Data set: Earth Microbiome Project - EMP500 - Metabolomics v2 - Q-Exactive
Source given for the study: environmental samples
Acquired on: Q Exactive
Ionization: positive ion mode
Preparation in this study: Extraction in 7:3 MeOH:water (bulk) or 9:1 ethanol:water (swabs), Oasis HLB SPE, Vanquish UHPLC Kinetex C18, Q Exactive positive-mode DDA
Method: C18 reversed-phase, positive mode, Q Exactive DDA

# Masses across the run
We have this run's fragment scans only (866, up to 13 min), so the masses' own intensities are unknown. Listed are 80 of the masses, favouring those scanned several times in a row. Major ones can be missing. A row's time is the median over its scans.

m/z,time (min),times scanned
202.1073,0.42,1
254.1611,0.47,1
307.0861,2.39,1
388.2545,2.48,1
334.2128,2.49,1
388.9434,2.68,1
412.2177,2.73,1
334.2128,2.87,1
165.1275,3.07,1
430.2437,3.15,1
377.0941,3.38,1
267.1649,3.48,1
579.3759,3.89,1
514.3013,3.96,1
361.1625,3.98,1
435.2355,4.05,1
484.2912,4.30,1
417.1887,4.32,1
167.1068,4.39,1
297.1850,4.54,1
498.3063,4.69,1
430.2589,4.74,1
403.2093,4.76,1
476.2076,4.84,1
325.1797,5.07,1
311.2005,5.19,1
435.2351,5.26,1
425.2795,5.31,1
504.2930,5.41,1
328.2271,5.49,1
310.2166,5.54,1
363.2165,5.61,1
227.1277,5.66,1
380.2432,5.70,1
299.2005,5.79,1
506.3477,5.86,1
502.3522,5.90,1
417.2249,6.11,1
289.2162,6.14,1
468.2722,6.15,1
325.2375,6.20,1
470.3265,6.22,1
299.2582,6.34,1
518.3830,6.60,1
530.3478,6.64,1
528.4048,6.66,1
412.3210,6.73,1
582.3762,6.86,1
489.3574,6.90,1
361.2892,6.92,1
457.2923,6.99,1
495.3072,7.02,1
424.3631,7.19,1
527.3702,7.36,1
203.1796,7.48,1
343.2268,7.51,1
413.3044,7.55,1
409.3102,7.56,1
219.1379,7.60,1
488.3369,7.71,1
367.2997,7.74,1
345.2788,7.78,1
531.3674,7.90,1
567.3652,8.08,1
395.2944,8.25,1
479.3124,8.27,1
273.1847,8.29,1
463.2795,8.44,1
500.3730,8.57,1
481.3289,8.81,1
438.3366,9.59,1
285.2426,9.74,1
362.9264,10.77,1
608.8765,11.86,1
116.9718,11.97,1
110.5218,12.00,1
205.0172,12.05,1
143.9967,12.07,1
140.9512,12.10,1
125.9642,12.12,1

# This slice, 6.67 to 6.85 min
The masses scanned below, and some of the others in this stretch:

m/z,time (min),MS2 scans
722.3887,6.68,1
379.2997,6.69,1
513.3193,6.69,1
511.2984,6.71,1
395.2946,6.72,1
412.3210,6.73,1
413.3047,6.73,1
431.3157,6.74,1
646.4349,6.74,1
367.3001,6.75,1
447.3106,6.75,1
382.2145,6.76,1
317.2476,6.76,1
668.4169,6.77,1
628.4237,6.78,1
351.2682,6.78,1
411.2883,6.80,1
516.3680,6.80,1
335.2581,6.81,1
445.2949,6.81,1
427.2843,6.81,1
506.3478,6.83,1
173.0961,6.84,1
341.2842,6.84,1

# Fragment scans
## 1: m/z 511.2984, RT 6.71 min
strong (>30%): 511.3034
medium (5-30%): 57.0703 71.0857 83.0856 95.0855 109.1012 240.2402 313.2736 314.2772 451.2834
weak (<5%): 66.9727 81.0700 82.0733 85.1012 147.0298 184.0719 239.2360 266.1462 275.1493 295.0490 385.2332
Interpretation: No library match. No confident formula. Fragments with one fitting formula: 109.1012 C8H13+, 95.0855 C7H11+, 85.1012 C6H13+, 83.0856 C6H11+, 81.0700 C6H9+, 71.0857 C5H11+, 57.0703 C4H9+.

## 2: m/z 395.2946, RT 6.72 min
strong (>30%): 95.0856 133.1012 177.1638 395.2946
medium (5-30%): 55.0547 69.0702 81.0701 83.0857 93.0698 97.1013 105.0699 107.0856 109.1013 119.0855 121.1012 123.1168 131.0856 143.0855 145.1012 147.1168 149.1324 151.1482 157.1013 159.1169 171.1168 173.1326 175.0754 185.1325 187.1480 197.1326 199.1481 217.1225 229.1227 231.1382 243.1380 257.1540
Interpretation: Ion formula C27H39O2+; adduct and structure open. Estimated probability 1.00.
Annotated peaks:
m/z 55.0547 C4H7+
m/z 69.0702 C5H9+
m/z 81.0701 C6H9+
m/z 83.0857 C6H11+
m/z 93.0698 C7H9+
m/z 95.0856 C7H11+
m/z 97.1013 C7H13+
m/z 105.0699 C8H9+
m/z 107.0856 C8H11+
m/z 109.1013 C8H13+
m/z 119.0855 C9H11+
m/z 123.1168 C9H15+
m/z 131.0856 C10H11+
m/z 143.0855 C11H11+
m/z 145.1012 C11H13+
m/z 147.1168 C11H15+
m/z 149.1324 C11H17+
m/z 151.1482 C11H19+
m/z 157.1013 C12H13+
m/z 159.1169 C12H15+
m/z 171.1168 C13H15+
m/z 173.1326 C13H17+
m/z 175.0754 C11H11O2+
m/z 177.1638 C13H21+
m/z 185.1325 C14H17+
m/z 187.1480 C14H19+
m/z 197.1326 C15H17+
m/z 199.1481 C15H19+
m/z 217.1225 C14H17O2+
m/z 229.1227 C15H17O2+
m/z 231.1382 C15H19O2+
m/z 243.1380 C16H19O2+
m/z 257.1540 C17H21O2+
m/z 395.2946 C27H39O2+ (precursor)

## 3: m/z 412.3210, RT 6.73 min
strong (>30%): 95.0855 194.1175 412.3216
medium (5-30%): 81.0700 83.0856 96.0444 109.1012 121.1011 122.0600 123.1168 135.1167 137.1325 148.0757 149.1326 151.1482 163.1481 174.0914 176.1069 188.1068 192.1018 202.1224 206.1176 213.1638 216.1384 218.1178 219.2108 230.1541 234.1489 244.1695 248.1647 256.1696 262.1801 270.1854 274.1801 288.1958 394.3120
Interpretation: Ion formula probably C27H42NO2+. Estimated probability 0.76.
Annotated peaks:
m/z 81.0700 C6H9+
m/z 83.0856 C6H11+
m/z 95.0855 C7H11+
m/z 96.0444 C5H6NO+
m/z 109.1012 C8H13+
m/z 122.0600 C7H8NO+
m/z 123.1168 C9H15+
m/z 135.1167 C10H15+
m/z 137.1325 C10H17+
m/z 148.0757 C9H10NO+
m/z 149.1326 C11H17+
m/z 151.1482 C11H19+
m/z 163.1481 C12H19+
m/z 174.0914 C11H12NO+
m/z 176.1069 C11H14NO+
m/z 188.1068 C12H14NO+
m/z 192.1018 C11H14NO2+
m/z 194.1175 C11H16NO2+
m/z 202.1224 C13H16NO+
m/z 206.1176 C12H16NO2+
m/z 213.1638 C16H21+
m/z 216.1384 C14H18NO+
m/z 218.1178 C13H16NO2+
m/z 219.2108 C16H27+
m/z 230.1541 C15H20NO+
m/z 234.1489 C14H20NO2+
m/z 244.1695 C16H22NO+
m/z 248.1647 C15H22NO2+
m/z 256.1696 C17H22NO+
m/z 262.1801 C16H24NO2+
m/z 270.1854 C18H24NO+
m/z 274.1801 C17H24NO2+
m/z 288.1958 C18H26NO2+
m/z 394.3120 C27H40NO+
m/z 412.3216 C27H42NO2+ (precursor)

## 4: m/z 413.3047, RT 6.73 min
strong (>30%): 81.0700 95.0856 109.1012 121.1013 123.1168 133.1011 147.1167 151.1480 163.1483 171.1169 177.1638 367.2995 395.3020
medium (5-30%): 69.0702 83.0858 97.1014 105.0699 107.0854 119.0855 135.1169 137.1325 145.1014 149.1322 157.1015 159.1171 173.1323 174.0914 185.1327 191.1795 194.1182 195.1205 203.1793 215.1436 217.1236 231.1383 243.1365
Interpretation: Ion formula C27H41O3+; adduct and structure open. Estimated probability 1.00.
Annotated peaks:
m/z 69.0702 C5H9+
m/z 81.0700 C6H9+
m/z 83.0858 C6H11+
m/z 95.0856 C7H11+
m/z 97.1014 C7H13+
m/z 105.0699 C8H9+
m/z 107.0854 C8H11+
m/z 109.1012 C8H13+
m/z 119.0855 C9H11+
m/z 123.1168 C9H15+
m/z 135.1169 C10H15+
m/z 137.1325 C10H17+
m/z 145.1014 C11H13+
m/z 147.1167 C11H15+
m/z 149.1322 C11H17+
m/z 151.1480 C11H19+
m/z 157.1015 C12H13+
m/z 159.1171 C12H15+
m/z 163.1483 C12H19+
m/z 171.1169 C13H15+
m/z 173.1323 C13H17+
m/z 177.1638 C13H21+
m/z 185.1327 C14H17+
m/z 191.1795 C14H23+
m/z 203.1793 C15H23+
m/z 215.1436 C15H19O+
m/z 231.1383 C15H19O2+
m/z 367.2995 C26H39O+

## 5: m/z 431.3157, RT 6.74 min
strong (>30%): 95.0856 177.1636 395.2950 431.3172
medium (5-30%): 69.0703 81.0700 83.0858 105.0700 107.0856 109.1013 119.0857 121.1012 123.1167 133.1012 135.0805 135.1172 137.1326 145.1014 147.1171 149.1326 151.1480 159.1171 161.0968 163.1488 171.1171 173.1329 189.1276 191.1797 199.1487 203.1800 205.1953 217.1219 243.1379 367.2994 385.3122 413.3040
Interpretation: Ion C27H43O4+, likely [M+H]+ of C27H42O4; structure open. Estimated probability 0.77.
Annotated peaks:
m/z 69.0703 C5H9+
m/z 81.0700 C6H9+
m/z 83.0858 C6H11+
m/z 95.0856 C7H11+
m/z 105.0700 C8H9+
m/z 107.0856 C8H11+
m/z 109.1013 C8H13+
m/z 119.0857 C9H11+
m/z 123.1167 C9H15+
m/z 135.0805 C9H11O+
m/z 135.1172 C10H15+
m/z 137.1326 C10H17+
m/z 145.1014 C11H13+
m/z 147.1171 C11H15+
m/z 149.1326 C11H17+
m/z 151.1480 C11H19+
m/z 159.1171 C12H15+
m/z 161.0968 C11H13O+
m/z 163.1488 C12H19+
m/z 171.1171 C13H15+
m/z 173.1329 C13H17+
m/z 177.1636 C13H21+
m/z 189.1276 C13H17O+
m/z 191.1797 C14H23+
m/z 199.1487 C15H19+
m/z 203.1800 C15H23+
m/z 205.1953 C15H25+
m/z 217.1219 C14H17O2+
m/z 243.1379 C16H19O2+
m/z 367.2994 C26H39O+
m/z 395.2950 C27H39O2+
m/z 413.3040 C27H41O3+
m/z 431.3172 C27H43O4+ (precursor)

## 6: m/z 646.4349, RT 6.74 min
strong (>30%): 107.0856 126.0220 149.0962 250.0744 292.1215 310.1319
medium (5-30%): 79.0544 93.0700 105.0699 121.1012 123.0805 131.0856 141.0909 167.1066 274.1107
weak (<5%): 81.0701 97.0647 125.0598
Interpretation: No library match. Ranked ion formulas (unconfirmed): C34H64NO8S+ 0.14. Fragments with one fitting formula: 149.0962 C10H13O+, 141.0909 C8H13O2+, 131.0856 C10H11+, 123.0805 C8H11O+, 107.0856 C8H11+, 105.0699 C8H9+, 93.0700 C7H9+, 79.0544 C6H7+.

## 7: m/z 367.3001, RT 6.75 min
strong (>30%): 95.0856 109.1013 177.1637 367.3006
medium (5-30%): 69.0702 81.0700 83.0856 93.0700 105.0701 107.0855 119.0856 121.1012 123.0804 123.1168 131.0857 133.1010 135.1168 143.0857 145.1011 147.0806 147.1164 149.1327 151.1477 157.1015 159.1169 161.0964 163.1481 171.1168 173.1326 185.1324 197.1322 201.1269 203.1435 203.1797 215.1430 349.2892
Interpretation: Ion formula C26H39O+; adduct and structure open. Estimated probability 0.92.
Annotated peaks:
m/z 69.0702 C5H9+
m/z 81.0700 C6H9+
m/z 83.0856 C6H11+
m/z 93.0700 C7H9+
m/z 95.0856 C7H11+
m/z 105.0701 C8H9+
m/z 107.0855 C8H11+
m/z 109.1013 C8H13+
m/z 119.0856 C9H11+
m/z 123.0804 C8H11O+
m/z 123.1168 C9H15+
m/z 131.0857 C10H11+
m/z 135.1168 C10H15+
m/z 143.0857 C11H11+
m/z 145.1011 C11H13+
m/z 147.0806 C10H11O+
m/z 147.1164 C11H15+
m/z 149.1327 C11H17+
m/z 151.1477 C11H19+
m/z 157.1015 C12H13+
m/z 159.1169 C12H15+
m/z 161.0964 C11H13O+
m/z 163.1481 C12H19+
m/z 171.1168 C13H15+
m/z 173.1326 C13H17+
m/z 177.1637 C13H21+
m/z 185.1324 C14H17+
m/z 197.1322 C15H17+
m/z 201.1269 C14H17O+
m/z 203.1435 C14H19O+
m/z 203.1797 C15H23+
m/z 215.1430 C15H19O+
m/z 349.2892 C26H37+
m/z 367.3006 C26H39O+ (precursor)

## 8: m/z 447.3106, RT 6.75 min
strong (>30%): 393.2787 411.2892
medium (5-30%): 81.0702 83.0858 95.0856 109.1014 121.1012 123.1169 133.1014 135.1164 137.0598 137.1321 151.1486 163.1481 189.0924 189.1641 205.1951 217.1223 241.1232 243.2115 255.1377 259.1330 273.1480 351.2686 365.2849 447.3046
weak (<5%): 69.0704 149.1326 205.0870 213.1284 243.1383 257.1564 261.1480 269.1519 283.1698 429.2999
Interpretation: Ion formula C27H43O5+; adduct and structure open. Estimated probability 1.00.
Annotated peaks:
m/z 69.0704 C5H9+
m/z 81.0702 C6H9+
m/z 83.0858 C6H11+
m/z 95.0856 C7H11+
m/z 109.1014 C8H13+
m/z 123.1169 C9H15+
m/z 135.1164 C10H15+
m/z 137.0598 C8H9O2+
m/z 137.1321 C10H17+
m/z 149.1326 C11H17+
m/z 151.1486 C11H19+
m/z 163.1481 C12H19+
m/z 189.1641 C14H21+
m/z 205.1951 C15H25+
m/z 213.1284 C15H17O+
m/z 217.1223 C14H17O2+
m/z 241.1232 C16H17O2+
m/z 243.1383 C16H19O2+
m/z 243.2115 C18H27+
m/z 259.1330 C16H19O3+
m/z 261.1480 C16H21O3+
m/z 273.1480 C17H21O3+
m/z 351.2686 C25H35O+
m/z 365.2849 C26H37O+
m/z 393.2787 C27H37O2+
m/z 411.2892 C27H39O3+
m/z 429.2999 C27H41O4+

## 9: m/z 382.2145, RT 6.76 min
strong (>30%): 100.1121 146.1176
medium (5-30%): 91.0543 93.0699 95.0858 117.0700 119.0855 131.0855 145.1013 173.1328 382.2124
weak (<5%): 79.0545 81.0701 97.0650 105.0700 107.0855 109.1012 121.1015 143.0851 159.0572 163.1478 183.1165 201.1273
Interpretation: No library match. Ranked ion formulas (unconfirmed): C20H33NO4P+ 0.69; C21H33ClNO3+ 0.08. If C20H33NO4P+: assigned ions: 201.1273 C14H17O+, 173.1328 C13H17+, 163.1478 C12H19+, 145.1013 C11H13+, 131.0855 C10H11+, 119.0855 C9H11+, 117.0700 C9H9+, 107.0855 C8H11+, 105.0700 C8H9+, 100.1121 C6H14N+, 95.0858 C7H11+, 93.0699 C7H9+, 91.0543 C7H7+, 81.0701 C6H9+, 79.0545 C6H7+.

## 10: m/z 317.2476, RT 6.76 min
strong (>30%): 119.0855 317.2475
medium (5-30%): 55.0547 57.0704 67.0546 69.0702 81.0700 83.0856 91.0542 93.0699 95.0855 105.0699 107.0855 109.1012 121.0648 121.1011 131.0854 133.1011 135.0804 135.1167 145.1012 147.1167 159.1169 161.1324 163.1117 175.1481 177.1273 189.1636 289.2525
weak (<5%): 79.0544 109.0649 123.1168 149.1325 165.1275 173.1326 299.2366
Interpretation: Ion formula C21H33O2+; adduct and structure open. Estimated probability 0.99.
Annotated peaks:
m/z 55.0547 C4H7+
m/z 57.0704 C4H9+
m/z 67.0546 C5H7+
m/z 69.0702 C5H9+
m/z 79.0544 C6H7+
m/z 81.0700 C6H9+
m/z 83.0856 C6H11+
m/z 91.0542 C7H7+
m/z 93.0699 C7H9+
m/z 95.0855 C7H11+
m/z 105.0699 C8H9+
m/z 107.0855 C8H11+
m/z 109.0649 C7H9O+
m/z 109.1012 C8H13+
m/z 119.0855 C9H11+
m/z 121.0648 C8H9O+
m/z 123.1168 C9H15+
m/z 131.0854 C10H11+
m/z 135.0804 C9H11O+
m/z 135.1167 C10H15+
m/z 145.1012 C11H13+
m/z 147.1167 C11H15+
m/z 149.1325 C11H17+
m/z 159.1169 C12H15+
m/z 161.1324 C12H17+
m/z 163.1117 C11H15O+
m/z 165.1275 C11H17O+
m/z 173.1326 C13H17+
m/z 175.1481 C13H19+
m/z 177.1273 C12H17O+
m/z 189.1636 C14H21+
m/z 289.2525 C20H33O+
m/z 299.2366 C21H31O+
m/z 317.2475 C21H33O2+ (precursor)

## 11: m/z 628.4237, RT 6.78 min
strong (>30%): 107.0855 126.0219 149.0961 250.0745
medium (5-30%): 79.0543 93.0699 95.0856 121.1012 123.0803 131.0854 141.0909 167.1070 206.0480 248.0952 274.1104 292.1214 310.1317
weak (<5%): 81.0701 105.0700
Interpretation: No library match. Ranked ion formulas (unconfirmed): C34H62NO7S+ 0.80. If C34H62NO7S+: fragment formulas: 310.1317 C12H24NO6S+, 292.1214 C12H22NO5S+, 274.1104 C12H20NO4S+, 250.0745 C9H16NO5S+, 248.0952 C10H18NO4S+, 206.0480 C7H12NO4S+, 167.1070 C10H15O2+, 149.0961 C10H13O+, 141.0909 C8H13O2+, 131.0854 C10H11+, 126.0219 C2H8NO3S+, 123.0803 C8H11O+, 107.0855 C8H11+, 105.0700 C8H9+, 95.0856 C7H11+, 93.0699 C7H9+, 81.0701 C6H9+, 79.0543 C6H7+.

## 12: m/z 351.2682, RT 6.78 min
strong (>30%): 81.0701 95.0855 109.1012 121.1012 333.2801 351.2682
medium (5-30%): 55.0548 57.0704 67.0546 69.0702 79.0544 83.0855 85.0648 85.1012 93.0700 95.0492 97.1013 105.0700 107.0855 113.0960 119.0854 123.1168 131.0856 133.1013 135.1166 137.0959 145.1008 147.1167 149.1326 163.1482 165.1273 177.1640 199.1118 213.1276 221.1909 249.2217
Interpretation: Ion formula C25H35O+; adduct and structure open. Estimated probability 0.94.
Annotated peaks:
m/z 55.0548 C4H7+
m/z 57.0704 C4H9+
m/z 67.0546 C5H7+
m/z 69.0702 C5H9+
m/z 79.0544 C6H7+
m/z 81.0701 C6H9+
m/z 83.0855 C6H11+
m/z 85.0648 C5H9O+
m/z 85.1012 C6H13+
m/z 93.0700 C7H9+
m/z 95.0492 C6H7O+
m/z 95.0855 C7H11+
m/z 97.1013 C7H13+
m/z 105.0700 C8H9+
m/z 107.0855 C8H11+
m/z 109.1012 C8H13+
m/z 113.0960 C7H13O+
m/z 119.0854 C9H11+
m/z 123.1168 C9H15+
m/z 131.0856 C10H11+
m/z 135.1166 C10H15+
m/z 137.0959 C9H13O+
m/z 145.1008 C11H13+
m/z 147.1167 C11H15+
m/z 149.1326 C11H17+
m/z 163.1482 C12H19+
m/z 165.1273 C11H17O+
m/z 177.1640 C13H21+
m/z 199.1118 C14H15O+
m/z 213.1276 C15H17O+
m/z 221.1909 C15H25O+
m/z 249.2217 C17H29O+
m/z 351.2682 C25H35O+ (precursor)

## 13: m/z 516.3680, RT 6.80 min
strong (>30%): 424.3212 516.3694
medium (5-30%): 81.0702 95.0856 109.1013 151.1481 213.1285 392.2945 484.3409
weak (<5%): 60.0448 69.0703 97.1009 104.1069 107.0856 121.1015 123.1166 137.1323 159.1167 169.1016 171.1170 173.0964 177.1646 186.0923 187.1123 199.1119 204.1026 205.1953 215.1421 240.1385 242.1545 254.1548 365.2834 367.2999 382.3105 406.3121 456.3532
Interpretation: Ion C31H50NO5+, likely [M+H]+ of C31H49NO5; structure open. Estimated probability 0.89.
Annotated peaks:
m/z 81.0702 C6H9+
m/z 95.0856 C7H11+
m/z 97.1009 C7H13+
m/z 104.1069 C5H14NO+
m/z 107.0856 C8H11+
m/z 109.1013 C8H13+
m/z 123.1166 C9H15+
m/z 137.1323 C10H17+
m/z 151.1481 C11H19+
m/z 169.1016 C13H13+
m/z 177.1646 C13H21+
m/z 186.0923 C12H12NO+
m/z 187.1123 C13H15O+
m/z 199.1119 C14H15O+
m/z 204.1026 C12H14NO2+
m/z 205.1953 C15H25+
m/z 242.1545 C16H20NO+
m/z 254.1548 C17H20NO+
m/z 365.2834 C26H37O+
m/z 367.2999 C26H39O+
m/z 382.3105 C26H40NO+
m/z 424.3212 C28H42NO2+
m/z 484.3409 C30H46NO4+
m/z 516.3694 C31H50NO5+ (precursor)

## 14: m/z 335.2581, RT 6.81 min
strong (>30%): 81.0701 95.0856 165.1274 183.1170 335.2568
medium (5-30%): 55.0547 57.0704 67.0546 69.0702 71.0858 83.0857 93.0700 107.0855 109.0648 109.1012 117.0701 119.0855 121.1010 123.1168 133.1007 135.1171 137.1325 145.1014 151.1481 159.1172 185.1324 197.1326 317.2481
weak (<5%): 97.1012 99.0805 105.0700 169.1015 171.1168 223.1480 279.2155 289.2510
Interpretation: Ion formula C21H35O3+; adduct and structure open. Estimated probability 1.00.
Annotated peaks:
m/z 55.0547 C4H7+
m/z 57.0704 C4H9+
m/z 67.0546 C5H7+
m/z 69.0702 C5H9+
m/z 71.0858 C5H11+
m/z 81.0701 C6H9+
m/z 83.0857 C6H11+
m/z 93.0700 C7H9+
m/z 95.0856 C7H11+
m/z 97.1012 C7H13+
m/z 99.0805 C6H11O+
m/z 105.0700 C8H9+
m/z 107.0855 C8H11+
m/z 109.0648 C7H9O+
m/z 109.1012 C8H13+
m/z 117.0701 C9H9+
m/z 119.0855 C9H11+
m/z 123.1168 C9H15+
m/z 135.1171 C10H15+
m/z 137.1325 C10H17+
m/z 145.1014 C11H13+
m/z 151.1481 C11H19+
m/z 159.1172 C12H15+
m/z 165.1274 C11H17O+
m/z 169.1015 C13H13+
m/z 171.1168 C13H15+
m/z 183.1170 C14H15+
m/z 317.2481 C21H33O2+
m/z 335.2568 C21H35O3+ (precursor)

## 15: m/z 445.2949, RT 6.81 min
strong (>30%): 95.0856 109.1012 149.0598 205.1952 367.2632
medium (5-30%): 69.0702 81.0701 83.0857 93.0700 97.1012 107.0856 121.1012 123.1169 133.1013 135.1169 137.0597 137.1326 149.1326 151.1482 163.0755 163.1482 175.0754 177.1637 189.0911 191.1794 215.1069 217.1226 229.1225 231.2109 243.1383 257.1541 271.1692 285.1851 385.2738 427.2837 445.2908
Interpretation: Ion formula C27H41O5+; adduct and structure open. Estimated probability 1.00.
Annotated peaks:
m/z 69.0702 C5H9+
m/z 81.0701 C6H9+
m/z 83.0857 C6H11+
m/z 93.0700 C7H9+
m/z 95.0856 C7H11+
m/z 97.1012 C7H13+
m/z 107.0856 C8H11+
m/z 109.1012 C8H13+
m/z 123.1169 C9H15+
m/z 135.1169 C10H15+
m/z 137.0597 C8H9O2+
m/z 137.1326 C10H17+
m/z 149.0598 C9H9O2+
m/z 149.1326 C11H17+
m/z 151.1482 C11H19+
m/z 163.0755 C10H11O2+
m/z 163.1482 C12H19+
m/z 175.0754 C11H11O2+
m/z 177.1637 C13H21+
m/z 189.0911 C12H13O2+
m/z 191.1794 C14H23+
m/z 205.1952 C15H25+
m/z 215.1069 C14H15O2+
m/z 217.1226 C14H17O2+
m/z 229.1225 C15H17O2+
m/z 231.2109 C17H27+
m/z 243.1383 C16H19O2+
m/z 257.1541 C17H21O2+
m/z 271.1692 C18H23O2+
m/z 285.1851 C19H25O2+
m/z 367.2632 C25H35O2+
m/z 385.2738 C25H37O3+
m/z 427.2837 C27H39O4+
m/z 445.2908 C27H41O5+ (precursor)

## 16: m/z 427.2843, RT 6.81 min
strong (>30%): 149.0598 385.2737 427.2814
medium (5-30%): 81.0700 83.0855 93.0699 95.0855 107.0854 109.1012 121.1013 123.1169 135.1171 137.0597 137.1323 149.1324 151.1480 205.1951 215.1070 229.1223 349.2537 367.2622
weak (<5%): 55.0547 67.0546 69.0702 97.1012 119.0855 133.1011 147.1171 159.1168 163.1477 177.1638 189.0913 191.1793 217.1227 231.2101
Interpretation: Ion formula C27H39O4+; adduct and structure open. Estimated probability 1.00.
Annotated peaks:
m/z 69.0702 C5H9+
m/z 81.0700 C6H9+
m/z 83.0855 C6H11+
m/z 93.0699 C7H9+
m/z 95.0855 C7H11+
m/z 107.0854 C8H11+
m/z 109.1012 C8H13+
m/z 119.0855 C9H11+
m/z 123.1169 C9H15+
m/z 135.1171 C10H15+
m/z 137.0597 C8H9O2+
m/z 137.1323 C10H17+
m/z 149.0598 C9H9O2+
m/z 149.1324 C11H17+
m/z 151.1480 C11H19+
m/z 177.1638 C13H21+
m/z 205.1951 C15H25+
m/z 215.1070 C14H15O2+
m/z 229.1223 C15H17O2+
m/z 349.2537 C25H33O+
m/z 367.2622 C25H35O2+
m/z 385.2737 C25H37O3+
m/z 427.2814 C27H39O4+ (precursor)

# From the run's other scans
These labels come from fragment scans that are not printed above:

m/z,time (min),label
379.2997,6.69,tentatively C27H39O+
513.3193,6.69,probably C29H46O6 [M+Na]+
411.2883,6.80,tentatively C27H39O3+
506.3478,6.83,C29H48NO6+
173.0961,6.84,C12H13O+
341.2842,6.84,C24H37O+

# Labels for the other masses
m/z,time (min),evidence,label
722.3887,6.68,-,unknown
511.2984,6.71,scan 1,unknown
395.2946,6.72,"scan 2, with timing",probably [M+H-2H2O]+ of the molecule that gives 431.3157 (C27H42O4)
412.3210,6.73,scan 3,tentatively C27H42NO2+
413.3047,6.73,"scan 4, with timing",probably [M+H-H2O]+ of the molecule that gives 431.3157 (C27H42O4)
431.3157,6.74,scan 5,probably C27H42O4 [M+H]+
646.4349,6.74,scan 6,unknown
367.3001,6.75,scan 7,C26H39O+
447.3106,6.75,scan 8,C27H43O5+
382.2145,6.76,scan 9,unknown
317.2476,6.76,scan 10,C21H33O2+
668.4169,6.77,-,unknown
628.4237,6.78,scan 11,unknown
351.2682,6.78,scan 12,C25H35O+
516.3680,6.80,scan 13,probably C31H49NO5 [M+H]+
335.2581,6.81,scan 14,C21H35O3+
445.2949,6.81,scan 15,C27H41O5+
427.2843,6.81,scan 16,C27H39O4+

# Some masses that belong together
- At 6.74 min, 3 masses probably come from one molecule, C27H42O4: 431.3157 [M+H]+, 413.3047 [M+H-H2O]+ and 395.2946 [M+H-2H2O]+.